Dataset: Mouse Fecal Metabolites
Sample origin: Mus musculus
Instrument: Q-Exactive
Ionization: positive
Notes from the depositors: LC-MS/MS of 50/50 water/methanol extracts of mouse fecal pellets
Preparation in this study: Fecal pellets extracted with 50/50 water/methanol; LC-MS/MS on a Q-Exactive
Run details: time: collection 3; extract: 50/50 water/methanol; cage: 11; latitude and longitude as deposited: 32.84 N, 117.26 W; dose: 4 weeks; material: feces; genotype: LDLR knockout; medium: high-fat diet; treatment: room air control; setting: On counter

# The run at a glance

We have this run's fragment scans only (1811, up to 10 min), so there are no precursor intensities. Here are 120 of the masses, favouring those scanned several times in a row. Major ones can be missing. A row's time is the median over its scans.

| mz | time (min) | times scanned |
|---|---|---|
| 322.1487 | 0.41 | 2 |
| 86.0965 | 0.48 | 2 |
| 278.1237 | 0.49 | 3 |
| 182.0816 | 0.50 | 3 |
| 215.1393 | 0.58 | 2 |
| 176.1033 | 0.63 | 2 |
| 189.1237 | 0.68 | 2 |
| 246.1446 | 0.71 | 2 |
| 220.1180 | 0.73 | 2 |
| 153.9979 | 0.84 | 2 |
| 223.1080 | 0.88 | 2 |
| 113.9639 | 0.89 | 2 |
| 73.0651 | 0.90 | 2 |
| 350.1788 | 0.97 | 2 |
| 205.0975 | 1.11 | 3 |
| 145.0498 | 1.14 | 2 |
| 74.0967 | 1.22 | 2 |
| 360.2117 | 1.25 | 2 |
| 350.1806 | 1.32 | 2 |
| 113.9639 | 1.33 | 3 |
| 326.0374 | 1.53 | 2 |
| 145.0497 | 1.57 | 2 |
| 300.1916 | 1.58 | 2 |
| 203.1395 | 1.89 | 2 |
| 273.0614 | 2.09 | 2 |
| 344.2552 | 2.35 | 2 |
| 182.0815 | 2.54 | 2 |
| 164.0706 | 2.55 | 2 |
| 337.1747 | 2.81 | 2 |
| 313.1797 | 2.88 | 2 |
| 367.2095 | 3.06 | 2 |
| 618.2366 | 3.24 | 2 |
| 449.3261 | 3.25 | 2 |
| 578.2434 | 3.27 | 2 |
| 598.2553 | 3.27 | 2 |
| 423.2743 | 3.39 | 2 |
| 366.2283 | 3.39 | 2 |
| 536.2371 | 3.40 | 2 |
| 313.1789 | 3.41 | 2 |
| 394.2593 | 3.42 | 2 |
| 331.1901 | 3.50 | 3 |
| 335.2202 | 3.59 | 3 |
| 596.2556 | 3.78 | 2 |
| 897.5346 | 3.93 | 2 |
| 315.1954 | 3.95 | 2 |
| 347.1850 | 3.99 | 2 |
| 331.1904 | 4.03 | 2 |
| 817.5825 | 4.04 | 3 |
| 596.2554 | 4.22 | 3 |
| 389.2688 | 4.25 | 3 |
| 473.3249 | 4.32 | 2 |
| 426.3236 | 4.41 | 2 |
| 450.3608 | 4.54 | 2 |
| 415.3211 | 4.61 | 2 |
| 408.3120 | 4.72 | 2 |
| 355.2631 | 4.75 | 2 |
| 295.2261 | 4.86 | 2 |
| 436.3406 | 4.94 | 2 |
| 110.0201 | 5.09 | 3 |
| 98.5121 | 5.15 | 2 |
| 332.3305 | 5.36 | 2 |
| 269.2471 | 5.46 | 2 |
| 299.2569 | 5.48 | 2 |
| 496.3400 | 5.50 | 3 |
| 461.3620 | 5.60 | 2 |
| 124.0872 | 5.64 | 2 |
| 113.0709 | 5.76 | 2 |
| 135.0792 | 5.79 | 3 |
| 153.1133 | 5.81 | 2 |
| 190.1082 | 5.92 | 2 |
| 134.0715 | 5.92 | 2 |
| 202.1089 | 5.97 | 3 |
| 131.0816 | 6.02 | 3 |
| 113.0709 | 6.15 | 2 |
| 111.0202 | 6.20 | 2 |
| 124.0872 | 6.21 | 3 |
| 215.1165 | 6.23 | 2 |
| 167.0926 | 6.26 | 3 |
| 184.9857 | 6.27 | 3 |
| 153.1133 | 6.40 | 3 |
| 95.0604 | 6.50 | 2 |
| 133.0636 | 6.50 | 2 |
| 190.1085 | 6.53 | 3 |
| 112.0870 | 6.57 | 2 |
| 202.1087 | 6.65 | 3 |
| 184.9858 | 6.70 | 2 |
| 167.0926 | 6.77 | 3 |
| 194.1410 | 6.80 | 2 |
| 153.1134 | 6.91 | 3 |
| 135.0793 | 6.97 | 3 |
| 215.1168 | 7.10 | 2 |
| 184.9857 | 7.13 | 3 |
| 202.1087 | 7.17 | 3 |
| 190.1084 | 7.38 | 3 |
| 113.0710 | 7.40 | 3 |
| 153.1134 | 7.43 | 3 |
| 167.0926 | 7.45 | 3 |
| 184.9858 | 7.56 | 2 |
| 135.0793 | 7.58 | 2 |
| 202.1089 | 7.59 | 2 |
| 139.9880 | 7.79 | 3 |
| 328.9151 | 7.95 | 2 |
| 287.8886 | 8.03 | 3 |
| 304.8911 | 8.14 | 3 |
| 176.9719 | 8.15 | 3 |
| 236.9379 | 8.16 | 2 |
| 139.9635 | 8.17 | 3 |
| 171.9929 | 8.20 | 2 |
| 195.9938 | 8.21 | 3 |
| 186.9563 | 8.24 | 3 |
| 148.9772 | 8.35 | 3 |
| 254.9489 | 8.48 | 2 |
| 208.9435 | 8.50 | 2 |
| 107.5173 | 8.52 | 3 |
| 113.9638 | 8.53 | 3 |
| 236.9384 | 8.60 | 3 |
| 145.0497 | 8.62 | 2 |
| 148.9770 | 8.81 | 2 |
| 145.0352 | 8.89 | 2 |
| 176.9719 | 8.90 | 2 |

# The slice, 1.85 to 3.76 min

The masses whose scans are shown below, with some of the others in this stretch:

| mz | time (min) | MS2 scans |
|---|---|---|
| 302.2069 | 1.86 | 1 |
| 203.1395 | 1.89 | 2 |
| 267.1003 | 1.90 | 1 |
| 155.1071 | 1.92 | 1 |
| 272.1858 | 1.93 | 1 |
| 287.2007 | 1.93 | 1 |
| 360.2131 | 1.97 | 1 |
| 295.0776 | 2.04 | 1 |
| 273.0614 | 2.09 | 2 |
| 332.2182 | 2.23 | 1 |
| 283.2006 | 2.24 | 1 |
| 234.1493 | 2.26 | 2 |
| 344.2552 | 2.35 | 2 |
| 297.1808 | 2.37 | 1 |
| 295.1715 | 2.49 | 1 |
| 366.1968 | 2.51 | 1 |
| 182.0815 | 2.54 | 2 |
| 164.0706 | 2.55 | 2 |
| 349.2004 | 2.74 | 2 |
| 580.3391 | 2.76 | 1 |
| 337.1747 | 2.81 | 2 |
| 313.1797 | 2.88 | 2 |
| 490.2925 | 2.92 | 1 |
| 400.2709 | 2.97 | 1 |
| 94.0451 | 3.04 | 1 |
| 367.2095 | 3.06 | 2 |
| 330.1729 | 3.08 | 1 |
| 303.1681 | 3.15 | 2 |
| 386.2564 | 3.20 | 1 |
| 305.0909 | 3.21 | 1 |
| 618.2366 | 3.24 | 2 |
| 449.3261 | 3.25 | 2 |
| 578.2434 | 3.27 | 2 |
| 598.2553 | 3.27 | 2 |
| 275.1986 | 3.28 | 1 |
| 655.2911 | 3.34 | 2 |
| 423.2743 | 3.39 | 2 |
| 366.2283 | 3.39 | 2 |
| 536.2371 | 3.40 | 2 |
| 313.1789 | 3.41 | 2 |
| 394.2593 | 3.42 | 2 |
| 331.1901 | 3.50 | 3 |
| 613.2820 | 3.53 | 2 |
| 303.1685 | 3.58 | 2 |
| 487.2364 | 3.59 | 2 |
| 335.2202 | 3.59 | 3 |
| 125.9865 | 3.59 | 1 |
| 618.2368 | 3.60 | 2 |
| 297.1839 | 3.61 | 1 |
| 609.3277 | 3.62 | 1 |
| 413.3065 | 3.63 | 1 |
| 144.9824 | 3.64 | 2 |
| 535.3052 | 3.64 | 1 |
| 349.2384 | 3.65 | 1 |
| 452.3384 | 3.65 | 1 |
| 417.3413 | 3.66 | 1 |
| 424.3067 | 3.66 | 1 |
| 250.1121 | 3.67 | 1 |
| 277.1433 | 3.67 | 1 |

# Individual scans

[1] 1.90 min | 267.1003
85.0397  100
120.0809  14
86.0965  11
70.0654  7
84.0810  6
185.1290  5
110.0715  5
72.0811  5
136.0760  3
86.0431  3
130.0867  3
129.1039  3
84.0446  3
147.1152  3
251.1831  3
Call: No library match. Ranked ion formulas (unconfirmed): C9H19N2O5S+, score 0.22. Low-mass fragments fit 120.0809 C8H10N+, 86.0965 C5H12N+, 85.0397 C3H5N2O+, 84.0810 C5H10N+, 72.0811 C4H10N+, 70.0654 C4H8N+.

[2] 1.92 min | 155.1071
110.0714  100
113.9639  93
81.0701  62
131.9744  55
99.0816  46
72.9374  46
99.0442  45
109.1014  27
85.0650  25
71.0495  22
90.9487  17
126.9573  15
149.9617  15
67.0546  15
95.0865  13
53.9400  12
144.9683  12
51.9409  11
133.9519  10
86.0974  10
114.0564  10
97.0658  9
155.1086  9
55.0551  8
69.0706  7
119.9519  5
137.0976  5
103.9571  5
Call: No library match. Formula: undetermined. Mass differences fit CH2O2 to 109.1014, C4H8 to 99.0442, C2H4O2 to 95.0865. Low-mass fragments fit 109.1014 C8H13+, 99.0816 C6H11O+, 97.0658 C6H9O+, 95.0865 C7H11+, 86.0974 C5H12N+, 81.0701 C6H9+, 69.0706 C5H9+, 67.0546 C5H7+, 55.0551 C4H7+.

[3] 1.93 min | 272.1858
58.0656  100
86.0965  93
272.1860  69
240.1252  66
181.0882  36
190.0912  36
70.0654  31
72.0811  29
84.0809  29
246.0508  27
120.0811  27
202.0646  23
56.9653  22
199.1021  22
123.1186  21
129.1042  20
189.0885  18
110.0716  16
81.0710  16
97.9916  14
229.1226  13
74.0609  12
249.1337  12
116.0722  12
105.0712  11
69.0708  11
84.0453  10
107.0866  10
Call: C14H26NO4+; most likely C14H25NO4 as [M+H]+. No structure assigned. This scan alone may not settle the call. Estimated probability 0.90.
Annotated peaks: 58.0656 = C3H8N+; 69.0708 = C5H9+; 70.0654 = C4H8N+; 72.0811 = C4H10N+; 74.0609 = C3H8NO+ loss of C11H18O3; 81.0710 = C6H9+ loss of C8H17NO4; 84.0453 = C4H6NO+ loss of C10H20O3; 84.0809 = C5H10N+ loss of C9H16O4; 86.0965 = C5H12N+ loss of C9H14O4; 105.0712 = C8H9+; 107.0866 = C8H11+ loss of C6H15NO4; 120.0811 = C8H10N+; 272.1860 = C14H26NO4+ (precursor)
Ranked candidates for C14H25NO4 [M+H]+: 0.21 CC1(C)CC(OC(=O)CCCC(=O)O)CC(C)(C)N1; 0.19 COC(=O)CCC(=O)OC1CC(C)(C)NC(C)(C)C1; 0.60 none of these

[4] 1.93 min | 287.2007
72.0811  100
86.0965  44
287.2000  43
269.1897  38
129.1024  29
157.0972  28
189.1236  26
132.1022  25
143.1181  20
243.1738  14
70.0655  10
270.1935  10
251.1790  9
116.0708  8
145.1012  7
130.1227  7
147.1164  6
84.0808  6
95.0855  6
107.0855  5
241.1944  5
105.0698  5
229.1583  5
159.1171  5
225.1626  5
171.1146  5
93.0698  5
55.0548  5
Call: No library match. Formula: undetermined. Mass differences fit H2O to 269.1897. Low-mass fragments fit 159.1171 C12H15+, 145.1012 C11H13+, 107.0855 C8H11+, 105.0698 C8H9+, 95.0855 C7H11+, 93.0698 C7H9+, 86.0965 C5H12N+, 84.0808 C5H10N+, 72.0811 C4H10N+, 70.0655 C4H8N+, 55.0548 C4H7+. Possible markers: 86.0965 (leucine or isoleucine immonium).

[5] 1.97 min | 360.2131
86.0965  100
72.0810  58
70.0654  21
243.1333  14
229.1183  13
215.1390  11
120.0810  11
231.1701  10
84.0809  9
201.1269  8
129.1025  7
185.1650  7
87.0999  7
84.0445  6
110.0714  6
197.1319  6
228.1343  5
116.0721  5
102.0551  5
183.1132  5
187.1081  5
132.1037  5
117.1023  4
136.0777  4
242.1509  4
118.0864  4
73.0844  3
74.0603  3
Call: Tentatively Glu-Val-Ile, CCC(C)C(NC(=O)C(NC(=O)C(N)CCC(=O)O)C(C)C)C(=O)O or a related isomer (C16H29N3O6, [M+H]+). Estimated probability 0.51.
Annotated peaks: 70.0654 = C4H8N+; 72.0810 = C4H10N+; 84.0445 = C4H6NO+; 84.0809 = C5H10N+; 86.0965 = C5H12N+; 102.0551 = C4H8NO2+; 110.0714 = C5H8N3+; 117.1023 = C5H13N2O+; 120.0810 = C8H10N+; 129.1025 = C6H13N2O+; 183.1132 = C9H15N2O2+ loss of C7H15NO4; 185.1650 = C10H21N2O+ loss of C6H9NO5; 187.1081 = C8H15N2O3+ loss of C8H15NO3; 197.1319 = C15H17+; 201.1269 = C14H17O+; 215.1390 = C10H19N2O3+ loss of C6H11NO3; 228.1343 = C10H18N3O3+ loss of C6H12O3; 229.1183 = C10H17N2O4+ loss of C6H13NO2; 231.1701 = C11H23N2O3+ loss of C5H7NO3; 242.1509 = C11H20N3O3+ loss of C5H10O3; 243.1333 = C11H19N2O4+ loss of C5H11NO2

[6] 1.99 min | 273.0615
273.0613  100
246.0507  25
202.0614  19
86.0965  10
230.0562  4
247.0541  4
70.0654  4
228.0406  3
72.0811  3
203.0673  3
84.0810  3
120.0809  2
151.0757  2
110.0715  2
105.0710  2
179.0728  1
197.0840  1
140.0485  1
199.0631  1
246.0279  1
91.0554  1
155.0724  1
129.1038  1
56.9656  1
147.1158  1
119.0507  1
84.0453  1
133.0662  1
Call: C12H9N4O4+; most likely C12H8N4O4 as [M+H]+. No structure assigned. Estimated probability 0.85.
Annotated peaks: 140.0485 = C10H6N+ loss of C2H3N3O4; 202.0614 = C10H8N3O2+ loss of C2HNO2; 228.0406 = C11H6N3O3+ loss of CH3NO; 230.0562 = C11H8N3O3+ loss of HNCO; 246.0507 = C11H8N3O4+ loss of HCN; 273.0613 = C12H9N4O4+ (precursor)
Ranked candidates for C12H8N4O4 [M+H]+: 0.10 5-methyl-[1,3]benzodioxolo[5,6-g]pteridine-7,9-dione, Cn1c2nc(=O)[nH]c(=O)c-2nc2cc3c(cc21)OCO3; 0.08 7-methyl-2,4-dioxo-1H-benzo[g]pteridine-8-carboxylic acid, Cc1cc2nc3c(=O)[nH]c(=O)[nH]c3nc2cc1C(=O)O; 0.07 8-methyl-2,4-dioxo-1H-benzo[g]pteridine-7-carboxylic acid, Cc1cc2nc3[nH]c(=O)[nH]c(=O)c3nc2cc1C(=O)O; 0.75 none of these

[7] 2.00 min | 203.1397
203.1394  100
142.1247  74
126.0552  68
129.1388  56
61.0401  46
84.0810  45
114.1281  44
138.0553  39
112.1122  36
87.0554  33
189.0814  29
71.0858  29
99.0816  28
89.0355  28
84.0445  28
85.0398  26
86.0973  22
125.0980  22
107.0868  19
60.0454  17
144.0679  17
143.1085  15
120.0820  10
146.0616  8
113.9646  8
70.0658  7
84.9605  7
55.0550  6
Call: C9H19N2O3+; most likely C9H18N2O3 as [M+H]+. No structure assigned. Estimated probability 0.78.
Annotated peaks: 55.0550 = C4H7+ loss of C5H12N2O3; 60.0454 = C2H6NO+ loss of C7H13NO2; 70.0658 = C4H8N+ loss of C5H11NO3; 71.0858 = C5H11+ loss of C4H8N2O3; 84.0445 = C4H6NO+ loss of C5H13NO2; 84.0810 = C5H10N+ loss of C4H9NO3; 85.0398 = C3H5N2O+ loss of C6H14O2; 86.0973 = C5H12N+ loss of C4H7NO3; 87.0554 = C3H7N2O+ loss of C6H12O2; 89.0355 = C2H5N2O2+ loss of C7H14O; 99.0816 = C6H11O+ loss of C3H8N2O2; 107.0868 = C8H11+; 112.1122 = C7H14N+ loss of C2H5NO3; 114.1281 = C7H16N+ loss of C2H3NO3; 120.0820 = C8H10N+; 126.0552 = C6H8NO2+; 129.1388 = C7H17N2+ loss of C2H2O3; 203.1394 = C9H19N2O3+ (precursor)

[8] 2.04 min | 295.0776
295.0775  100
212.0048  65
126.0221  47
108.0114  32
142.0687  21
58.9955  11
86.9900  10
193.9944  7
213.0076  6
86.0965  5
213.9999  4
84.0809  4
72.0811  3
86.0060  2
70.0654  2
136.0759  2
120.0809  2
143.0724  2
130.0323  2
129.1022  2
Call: C10H19N2O4S2+; most likely C10H18N2O4S2 as [M+H]+. No structure assigned. Estimated probability 0.81.
Annotated peaks: 58.9955 = C2H3S+; 72.0811 = C4H10N+; 84.0809 = C5H10N+; 86.0965 = C5H12N+; 86.9900 = C3H3OS+; 108.0114 = C2H6NO2S+ loss of C8H13NO2S; 126.0221 = C2H8NO3S+ loss of C8H11NOS; 142.0687 = C7H12NS+ loss of C3H7NO4S; 193.9944 = C5H8NO3S2+ loss of C5H11NO; 212.0048 = C5H10NO4S2+ loss of C5H9N; 213.9999 = C8H8NO2S2+; 295.0775 = C10H19N2O4S2+ (precursor)
Ranked candidates for C10H18N2O4S2 [M+H]+: 0.48 CCC(C)C1=NC(C(=O)NCCS(=O)(=O)O)CS1; 0.52 none of these

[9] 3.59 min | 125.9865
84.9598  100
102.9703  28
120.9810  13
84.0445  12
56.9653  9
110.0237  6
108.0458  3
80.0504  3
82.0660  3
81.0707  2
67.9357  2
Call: Probably not a sample metabolite as such: calcium adduct ion, CaC3H4NO2+. Estimated probability 0.65.

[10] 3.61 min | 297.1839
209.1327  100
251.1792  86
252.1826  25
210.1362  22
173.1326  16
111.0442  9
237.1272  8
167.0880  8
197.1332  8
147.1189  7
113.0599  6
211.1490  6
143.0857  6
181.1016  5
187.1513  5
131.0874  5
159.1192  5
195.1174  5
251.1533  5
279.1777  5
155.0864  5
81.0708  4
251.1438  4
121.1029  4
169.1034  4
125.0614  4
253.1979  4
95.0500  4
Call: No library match. Ranked ion formulas (unconfirmed): C20H25O2+, score 0.69. Under C20H25O2+: assigned ions: 251.1792 C19H23+, 251.1438 C18H19O+, 237.1272 C17H17O+, 211.1490 C16H19+, 209.1327 C16H17+, 197.1332 C15H17+, 195.1174 C15H15+, 181.1016 C14H13+, 173.1326 C13H17+, 155.0864 C12H11+, 143.0857 C11H11+, 113.0599 C6H9O2+, 111.0442 C6H7O2+, 81.0708 C6H9+. Mass differences fit CH2O2 to 251.1792.

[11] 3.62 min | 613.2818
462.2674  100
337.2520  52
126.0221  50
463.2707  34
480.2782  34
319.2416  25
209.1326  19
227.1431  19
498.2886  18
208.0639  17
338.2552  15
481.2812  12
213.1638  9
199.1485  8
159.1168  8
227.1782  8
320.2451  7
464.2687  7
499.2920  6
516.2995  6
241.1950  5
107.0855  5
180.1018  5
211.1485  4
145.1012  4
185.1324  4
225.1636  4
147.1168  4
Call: Tentatively 3-Sulfocholyltaurine, CC(CCC(=O)NCCS(=O)(=O)O)C1CCC2C3C(O)CC4CC(OS(=O)(=O)O)CCC4(C)C3CC(O)C12C or a related isomer (C26H45NO10S2, [M+NH4]+). Estimated probability 0.52.
Annotated peaks: 107.0855 = C8H11+; 126.0221 = C2H8NO3S+; 145.1012 = C11H13+; 159.1168 = C12H15+; 180.1018 = C10H14NO2+; 185.1324 = C14H17+; 199.1485 = C15H19+; 208.0639 = C7H14NO4S+; 211.1485 = C16H19+; 213.1638 = C16H21+; 227.1431 = C16H19O+; 227.1782 = C17H23+; 241.1950 = C18H25+; 464.2687 = C22H42NO7S+ loss of C4H7NO3S; 498.2886 = C23H48NO6S2+ loss of C3HNO4; 516.2995 = C26H46NO7S+ loss of H3NO3S
Ranked candidates for C26H45NO10S2 [M+NH4]+: 0.28 3-Sulfocholyltaurine, CC(CCC(=O)NCCS(=O)(=O)O)C1CCC2C3C(O)CC4CC(OS(=O)(=O)O)CCC4(C)C3CC(O)C12C; 0.14 CC(CCC(=O)NCCS(=O)(=O)O)C1CCC2C3C(OS(=O)(=O)O)CC4CC(O)CCC4(C)C3CC(O)C12C; 0.03 CC(CCC(=O)NCCS(=O)(=O)O)C1CCC2C3C(O)CC4CC(O)CCC4(C)C3CC(OS(=O)(=O)O)C12C (in silico); 0.55 none of these

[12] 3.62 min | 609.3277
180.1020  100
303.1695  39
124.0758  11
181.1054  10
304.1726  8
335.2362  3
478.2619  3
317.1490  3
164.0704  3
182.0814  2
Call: C33H45N4O7+; most likely C33H44N4O7 as [M+H]+. No structure assigned. Estimated probability 0.87.
Annotated peaks: 124.0758 = C7H10NO+; 180.1020 = C10H14NO2+; 303.1695 = C17H23N2O3+

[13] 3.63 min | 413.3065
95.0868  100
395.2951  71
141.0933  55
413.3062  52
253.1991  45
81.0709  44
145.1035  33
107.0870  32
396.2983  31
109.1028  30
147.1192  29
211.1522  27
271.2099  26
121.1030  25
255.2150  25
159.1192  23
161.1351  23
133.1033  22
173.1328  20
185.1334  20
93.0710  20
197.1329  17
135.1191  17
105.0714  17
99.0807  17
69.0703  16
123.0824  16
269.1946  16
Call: Ion formula C27H41O3+; adduct and structure open. This scan alone may not settle the call. Much of the strong signal is not assigned to this ion.

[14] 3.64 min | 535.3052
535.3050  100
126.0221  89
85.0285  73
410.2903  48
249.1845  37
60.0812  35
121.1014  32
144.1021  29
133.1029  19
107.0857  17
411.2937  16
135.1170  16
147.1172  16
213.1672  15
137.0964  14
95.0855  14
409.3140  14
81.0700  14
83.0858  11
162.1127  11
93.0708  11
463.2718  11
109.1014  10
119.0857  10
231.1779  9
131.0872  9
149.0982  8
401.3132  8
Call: C25H47N2O8S+; most likely C25H46N2O8S as [M+H]+. No structure assigned. Estimated probability 0.83.
Annotated peaks: 60.0812 = C3H10N+; 81.0700 = C6H9+; 83.0858 = C6H11+; 85.0285 = C4H5O2+; 93.0708 = C7H9+; 95.0855 = C7H11+; 107.0857 = C8H11+; 109.1014 = C8H13+; 119.0857 = C9H11+; 121.1014 = C9H13+; 126.0221 = C2H8NO3S+; 135.1170 = C10H15+; 137.0964 = C9H13O+; 144.1021 = C7H14NO2+; 147.1172 = C11H15+; 162.1127 = C7H16NO3+; 213.1672 = C13H25S+; 231.1779 = C13H27OS+; 249.1845 = C16H25O2+; 409.3140 = C21H45O7+ loss of C4H2N2OS; 463.2718 = C23H43O7S+ loss of C2H4N2O; 535.3050 = C25H47N2O8S+ (precursor)
Ranked candidates for C25H46N2O8S [M+H]+: 0.18 C[N+](C)(C)CC(CC(=O)[O-])OC(=O)CCCCCCCC=CCCCCCC(=O)NCCS(=O)(=O)O (in silico); 0.82 none of these

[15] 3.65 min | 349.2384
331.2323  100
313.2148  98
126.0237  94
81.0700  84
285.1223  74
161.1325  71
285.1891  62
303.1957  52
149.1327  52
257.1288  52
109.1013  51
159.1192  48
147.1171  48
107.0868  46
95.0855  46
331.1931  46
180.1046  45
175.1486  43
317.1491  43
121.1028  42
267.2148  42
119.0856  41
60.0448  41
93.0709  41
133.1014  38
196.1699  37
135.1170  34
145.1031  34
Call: C21H33O4+; most likely C21H32O4 as [M+H]+. No structure assigned.

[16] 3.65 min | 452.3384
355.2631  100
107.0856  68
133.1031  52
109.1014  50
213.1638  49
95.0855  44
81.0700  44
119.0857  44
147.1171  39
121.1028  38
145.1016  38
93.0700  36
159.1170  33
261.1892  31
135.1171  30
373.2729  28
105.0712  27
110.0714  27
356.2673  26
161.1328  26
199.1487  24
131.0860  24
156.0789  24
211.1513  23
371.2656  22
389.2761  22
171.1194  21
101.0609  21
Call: Ion formula probably C26H46NO5+. Estimated probability 0.74. Class: Steroids and steroid derivatives.
Annotated peaks: 81.0700 = C6H9+; 93.0700 = C7H9+; 95.0855 = C7H11+; 101.0609 = C5H9O2+; 105.0712 = C8H9+; 107.0856 = C8H11+; 109.1014 = C8H13+; 119.0857 = C9H11+; 131.0860 = C10H11+; 135.1171 = C10H15+; 145.1016 = C11H13+; 147.1171 = C11H15+; 159.1170 = C12H15+; 161.1328 = C12H17+; 199.1487 = C15H19+; 213.1638 = C16H21+; 355.2631 = C24H35O2+; 373.2729 = C24H37O3+

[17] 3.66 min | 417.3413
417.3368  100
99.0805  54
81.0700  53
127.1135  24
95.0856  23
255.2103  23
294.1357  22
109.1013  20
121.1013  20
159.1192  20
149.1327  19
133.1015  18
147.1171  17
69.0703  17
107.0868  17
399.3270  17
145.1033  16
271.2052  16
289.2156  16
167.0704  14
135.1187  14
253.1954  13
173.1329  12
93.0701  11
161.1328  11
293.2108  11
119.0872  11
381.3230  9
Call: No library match. Formula: undetermined. Mass differences fit 2 H2O to 381.3230. Low-mass fragments fit 173.1329 C13H17+, 161.1328 C12H17+, 149.1327 C11H17+, 147.1171 C11H15+, 133.1015 C10H13+, 121.1013 C9H13+, 109.1013 C8H13+, 107.0868 C8H11+, 95.0856 C7H11+, 93.0701 C7H9+, 81.0700 C6H9+, 69.0703 C5H9+.

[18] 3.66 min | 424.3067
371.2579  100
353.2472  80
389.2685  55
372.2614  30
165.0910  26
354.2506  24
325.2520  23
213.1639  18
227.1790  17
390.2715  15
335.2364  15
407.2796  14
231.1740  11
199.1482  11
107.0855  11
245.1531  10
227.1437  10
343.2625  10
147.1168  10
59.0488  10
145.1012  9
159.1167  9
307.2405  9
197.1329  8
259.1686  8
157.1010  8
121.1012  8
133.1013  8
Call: [M+NH4]+ of C24H38O5; probably 3-alpha-7-beta-12-keto, CC(CCC(=O)O)C1CCC2C3C(O)CC4CC(O)CCC4(C)C3CC(=O)C12C or a near isomer. Estimated probability 0.85.
Annotated peaks: 59.0488 = C3H7O+; 107.0855 = C8H11+; 121.1012 = C9H13+; 133.1013 = C10H13+; 145.1012 = C11H13+; 147.1168 = C11H15+; 157.1010 = C12H13+; 159.1167 = C12H15+; 165.0910 = C10H13O2+; 197.1329 = C15H17+; 199.1482 = C15H19+; 213.1639 = C16H21+; 227.1437 = C16H19O+; 227.1790 = C17H23+; 231.1740 = C16H23O+ loss of C8H19NO4; 307.2405 = C23H31+; 325.2520 = C23H33O+; 335.2364 = C24H31O+; 343.2625 = C23H35O2+; 353.2472 = C24H33O2+; 371.2579 = C24H35O3+ loss of 2 H2O + NH3; 389.2685 = C24H37O4+ loss of H2O + NH3; 407.2796 = C24H39O5+ loss of NH3
Ranked candidates for C24H38O5 [M+NH4]+: 0.47 3-alpha-7-beta-12-keto, CC(CCC(=O)O)C1CCC2C3C(O)CC4CC(O)CCC4(C)C3CC(=O)C12C; 0.05 CC(CCC(=O)O)C1CCC2C3C(=O)C(O)C4CC(O)CCC4(C)C3CCC12C; 0.04 3alpha,12beta-Dihydroxy-11-oxo-5beta-cholan-24-oic Acid, CC(CCC(=O)O)C1CCC2C3CCC4CC(O)CCC4(C)C3C(=O)C(O)C12C; 0.03 CC(CCC(=O)O)C1CCC2C3OC(=O)CC4CC(O)CCC4(C)C3CCC12C; 0.03 CC(CCC(=O)O)C1CC(=O)C2C3CCC4CC(O)CCC4(C)C3CC(O)C12C; 0.38 none of these

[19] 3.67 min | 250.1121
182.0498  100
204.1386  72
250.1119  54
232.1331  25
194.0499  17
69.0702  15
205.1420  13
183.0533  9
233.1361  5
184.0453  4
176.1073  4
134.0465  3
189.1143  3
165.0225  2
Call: [M+H]+ of C11H15N5S; best candidate, uncertain: N-(3-methylbut-2-enyl)-2-methylsulfanyl-7H-purin-6-amine, CSc1nc(NCC=C(C)C)c2[nH]cnc2n1. Estimated probability 0.69.
Annotated peaks: 69.0702 = C5H9+ loss of C6H7N5S; 182.0498 = C6H8N5S+ loss of C5H8; 194.0499 = C7H8N5S+ loss of C4H8; 250.1119 = C11H16N5S+ (precursor)
Ranked candidates for C11H15N5S [M+H]+: 0.69 N-(3-methylbut-2-enyl)-2-methylsulfanyl-7H-purin-6-amine, CSc1nc(NCC=C(C)C)c2[nH]cnc2n1; 0.31 none of these

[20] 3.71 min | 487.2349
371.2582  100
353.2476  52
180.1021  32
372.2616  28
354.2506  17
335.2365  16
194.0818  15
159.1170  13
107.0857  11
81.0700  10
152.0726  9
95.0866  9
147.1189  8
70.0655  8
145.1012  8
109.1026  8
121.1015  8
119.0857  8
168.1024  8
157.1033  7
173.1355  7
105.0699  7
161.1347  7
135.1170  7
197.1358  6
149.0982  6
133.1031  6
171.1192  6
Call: Ion formula C24H39O8S+; adduct and structure open. This scan alone may not settle the call.

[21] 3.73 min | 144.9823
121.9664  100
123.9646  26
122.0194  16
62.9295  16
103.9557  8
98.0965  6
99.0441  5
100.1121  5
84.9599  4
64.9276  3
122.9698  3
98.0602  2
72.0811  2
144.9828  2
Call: Likely inorganic or metal-containing ion. Estimated probability 0.80.

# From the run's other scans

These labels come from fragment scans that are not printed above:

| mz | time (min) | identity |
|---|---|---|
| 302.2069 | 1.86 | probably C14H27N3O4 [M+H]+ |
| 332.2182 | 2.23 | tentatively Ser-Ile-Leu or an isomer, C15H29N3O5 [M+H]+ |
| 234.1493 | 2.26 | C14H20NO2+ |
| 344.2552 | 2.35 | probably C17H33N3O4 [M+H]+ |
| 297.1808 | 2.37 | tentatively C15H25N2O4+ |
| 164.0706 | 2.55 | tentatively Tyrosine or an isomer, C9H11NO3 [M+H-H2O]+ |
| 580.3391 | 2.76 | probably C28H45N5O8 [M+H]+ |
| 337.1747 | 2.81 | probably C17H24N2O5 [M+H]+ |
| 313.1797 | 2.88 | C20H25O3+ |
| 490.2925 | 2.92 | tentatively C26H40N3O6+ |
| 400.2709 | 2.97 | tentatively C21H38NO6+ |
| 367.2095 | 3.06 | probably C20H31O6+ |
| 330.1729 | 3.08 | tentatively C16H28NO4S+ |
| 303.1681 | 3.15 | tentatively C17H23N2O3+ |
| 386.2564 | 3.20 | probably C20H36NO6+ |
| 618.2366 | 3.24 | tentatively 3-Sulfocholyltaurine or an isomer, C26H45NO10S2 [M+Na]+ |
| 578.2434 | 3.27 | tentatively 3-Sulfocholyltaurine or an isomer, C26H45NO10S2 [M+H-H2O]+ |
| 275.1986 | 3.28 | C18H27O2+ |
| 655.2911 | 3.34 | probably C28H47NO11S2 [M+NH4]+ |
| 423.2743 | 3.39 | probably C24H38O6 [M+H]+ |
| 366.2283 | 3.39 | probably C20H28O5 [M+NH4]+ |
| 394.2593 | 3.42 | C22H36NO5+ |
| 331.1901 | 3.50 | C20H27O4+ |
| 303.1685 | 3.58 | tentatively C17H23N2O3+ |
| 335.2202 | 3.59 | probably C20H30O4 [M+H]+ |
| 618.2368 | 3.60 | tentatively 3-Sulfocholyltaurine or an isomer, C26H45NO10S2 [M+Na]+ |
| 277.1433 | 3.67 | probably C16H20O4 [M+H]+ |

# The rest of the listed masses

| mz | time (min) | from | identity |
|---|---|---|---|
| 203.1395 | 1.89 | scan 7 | probably C9H18N2O3 [M+H]+ |
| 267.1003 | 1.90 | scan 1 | unlabelled |
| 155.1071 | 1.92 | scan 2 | unlabelled |
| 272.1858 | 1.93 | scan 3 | probably C14H25NO4 [M+H]+ |
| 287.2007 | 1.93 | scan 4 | unlabelled |
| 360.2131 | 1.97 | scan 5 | tentatively Glu-Val-Ile or an isomer, C16H29N3O6 [M+H]+ |
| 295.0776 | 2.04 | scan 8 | probably C10H18N2O4S2 [M+H]+ |
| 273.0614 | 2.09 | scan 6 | probably C12H8N4O4 [M+H]+ |
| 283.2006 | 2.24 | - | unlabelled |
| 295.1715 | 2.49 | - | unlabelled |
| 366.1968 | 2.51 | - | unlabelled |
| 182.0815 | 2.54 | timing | probably [M+H]+ of the molecule that gives 164.0706 (tentatively Tyrosine or an isomer) |
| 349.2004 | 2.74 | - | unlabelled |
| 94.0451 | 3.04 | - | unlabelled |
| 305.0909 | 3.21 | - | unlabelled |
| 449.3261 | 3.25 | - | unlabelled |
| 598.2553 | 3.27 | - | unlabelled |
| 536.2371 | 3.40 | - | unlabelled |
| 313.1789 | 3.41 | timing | probably [M+H-2H2O]+ of the molecule that gives 366.2283 (C20H28O5) |
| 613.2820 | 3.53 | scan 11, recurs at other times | tentatively 3-Sulfocholyltaurine or an isomer, C26H45NO10S2 [M+NH4]+ (perhaps background, or a peak's tail) |
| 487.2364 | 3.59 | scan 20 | probably C24H39O8S+ |
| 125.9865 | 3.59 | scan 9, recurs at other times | probably a calcium adduct ion (perhaps background, or a peak's tail) |
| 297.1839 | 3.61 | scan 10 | unlabelled |
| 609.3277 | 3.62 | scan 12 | probably C33H44N4O7 [M+H]+ |
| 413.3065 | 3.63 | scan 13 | probably C27H41O3+ (the spectrum may be mixed) |
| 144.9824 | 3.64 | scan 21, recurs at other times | probably an inorganic or metal-containing ion (perhaps background, or a peak's tail) |
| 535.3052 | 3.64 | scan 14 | probably C25H46N2O8S [M+H]+ |
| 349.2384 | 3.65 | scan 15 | probably C21H32O4 [M+H]+ |
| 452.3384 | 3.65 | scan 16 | tentatively C26H46NO5+ |
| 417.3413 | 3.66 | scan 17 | unlabelled |
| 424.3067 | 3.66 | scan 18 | likely 3-alpha-7-beta-12-keto or an isomer, C24H38O5 [M+NH4]+ |
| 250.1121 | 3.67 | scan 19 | tentatively N-(3-methylbut-2-enyl)-2-methylsulfanyl-7H-purin-6-amine, C11H15N5S [M+H]+ |

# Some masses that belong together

- At 2.55 min, 2 masses probably come from one molecule, tentatively Tyrosine or an isomer (C9H11NO3): 164.0706 [M+H-H2O]+ and 182.0815 [M+H]+.
- At 3.39 min, 2 masses probably come from one molecule, C20H28O5: 366.2283 [M+NH4]+ and 313.1789 [M+H-2H2O]+.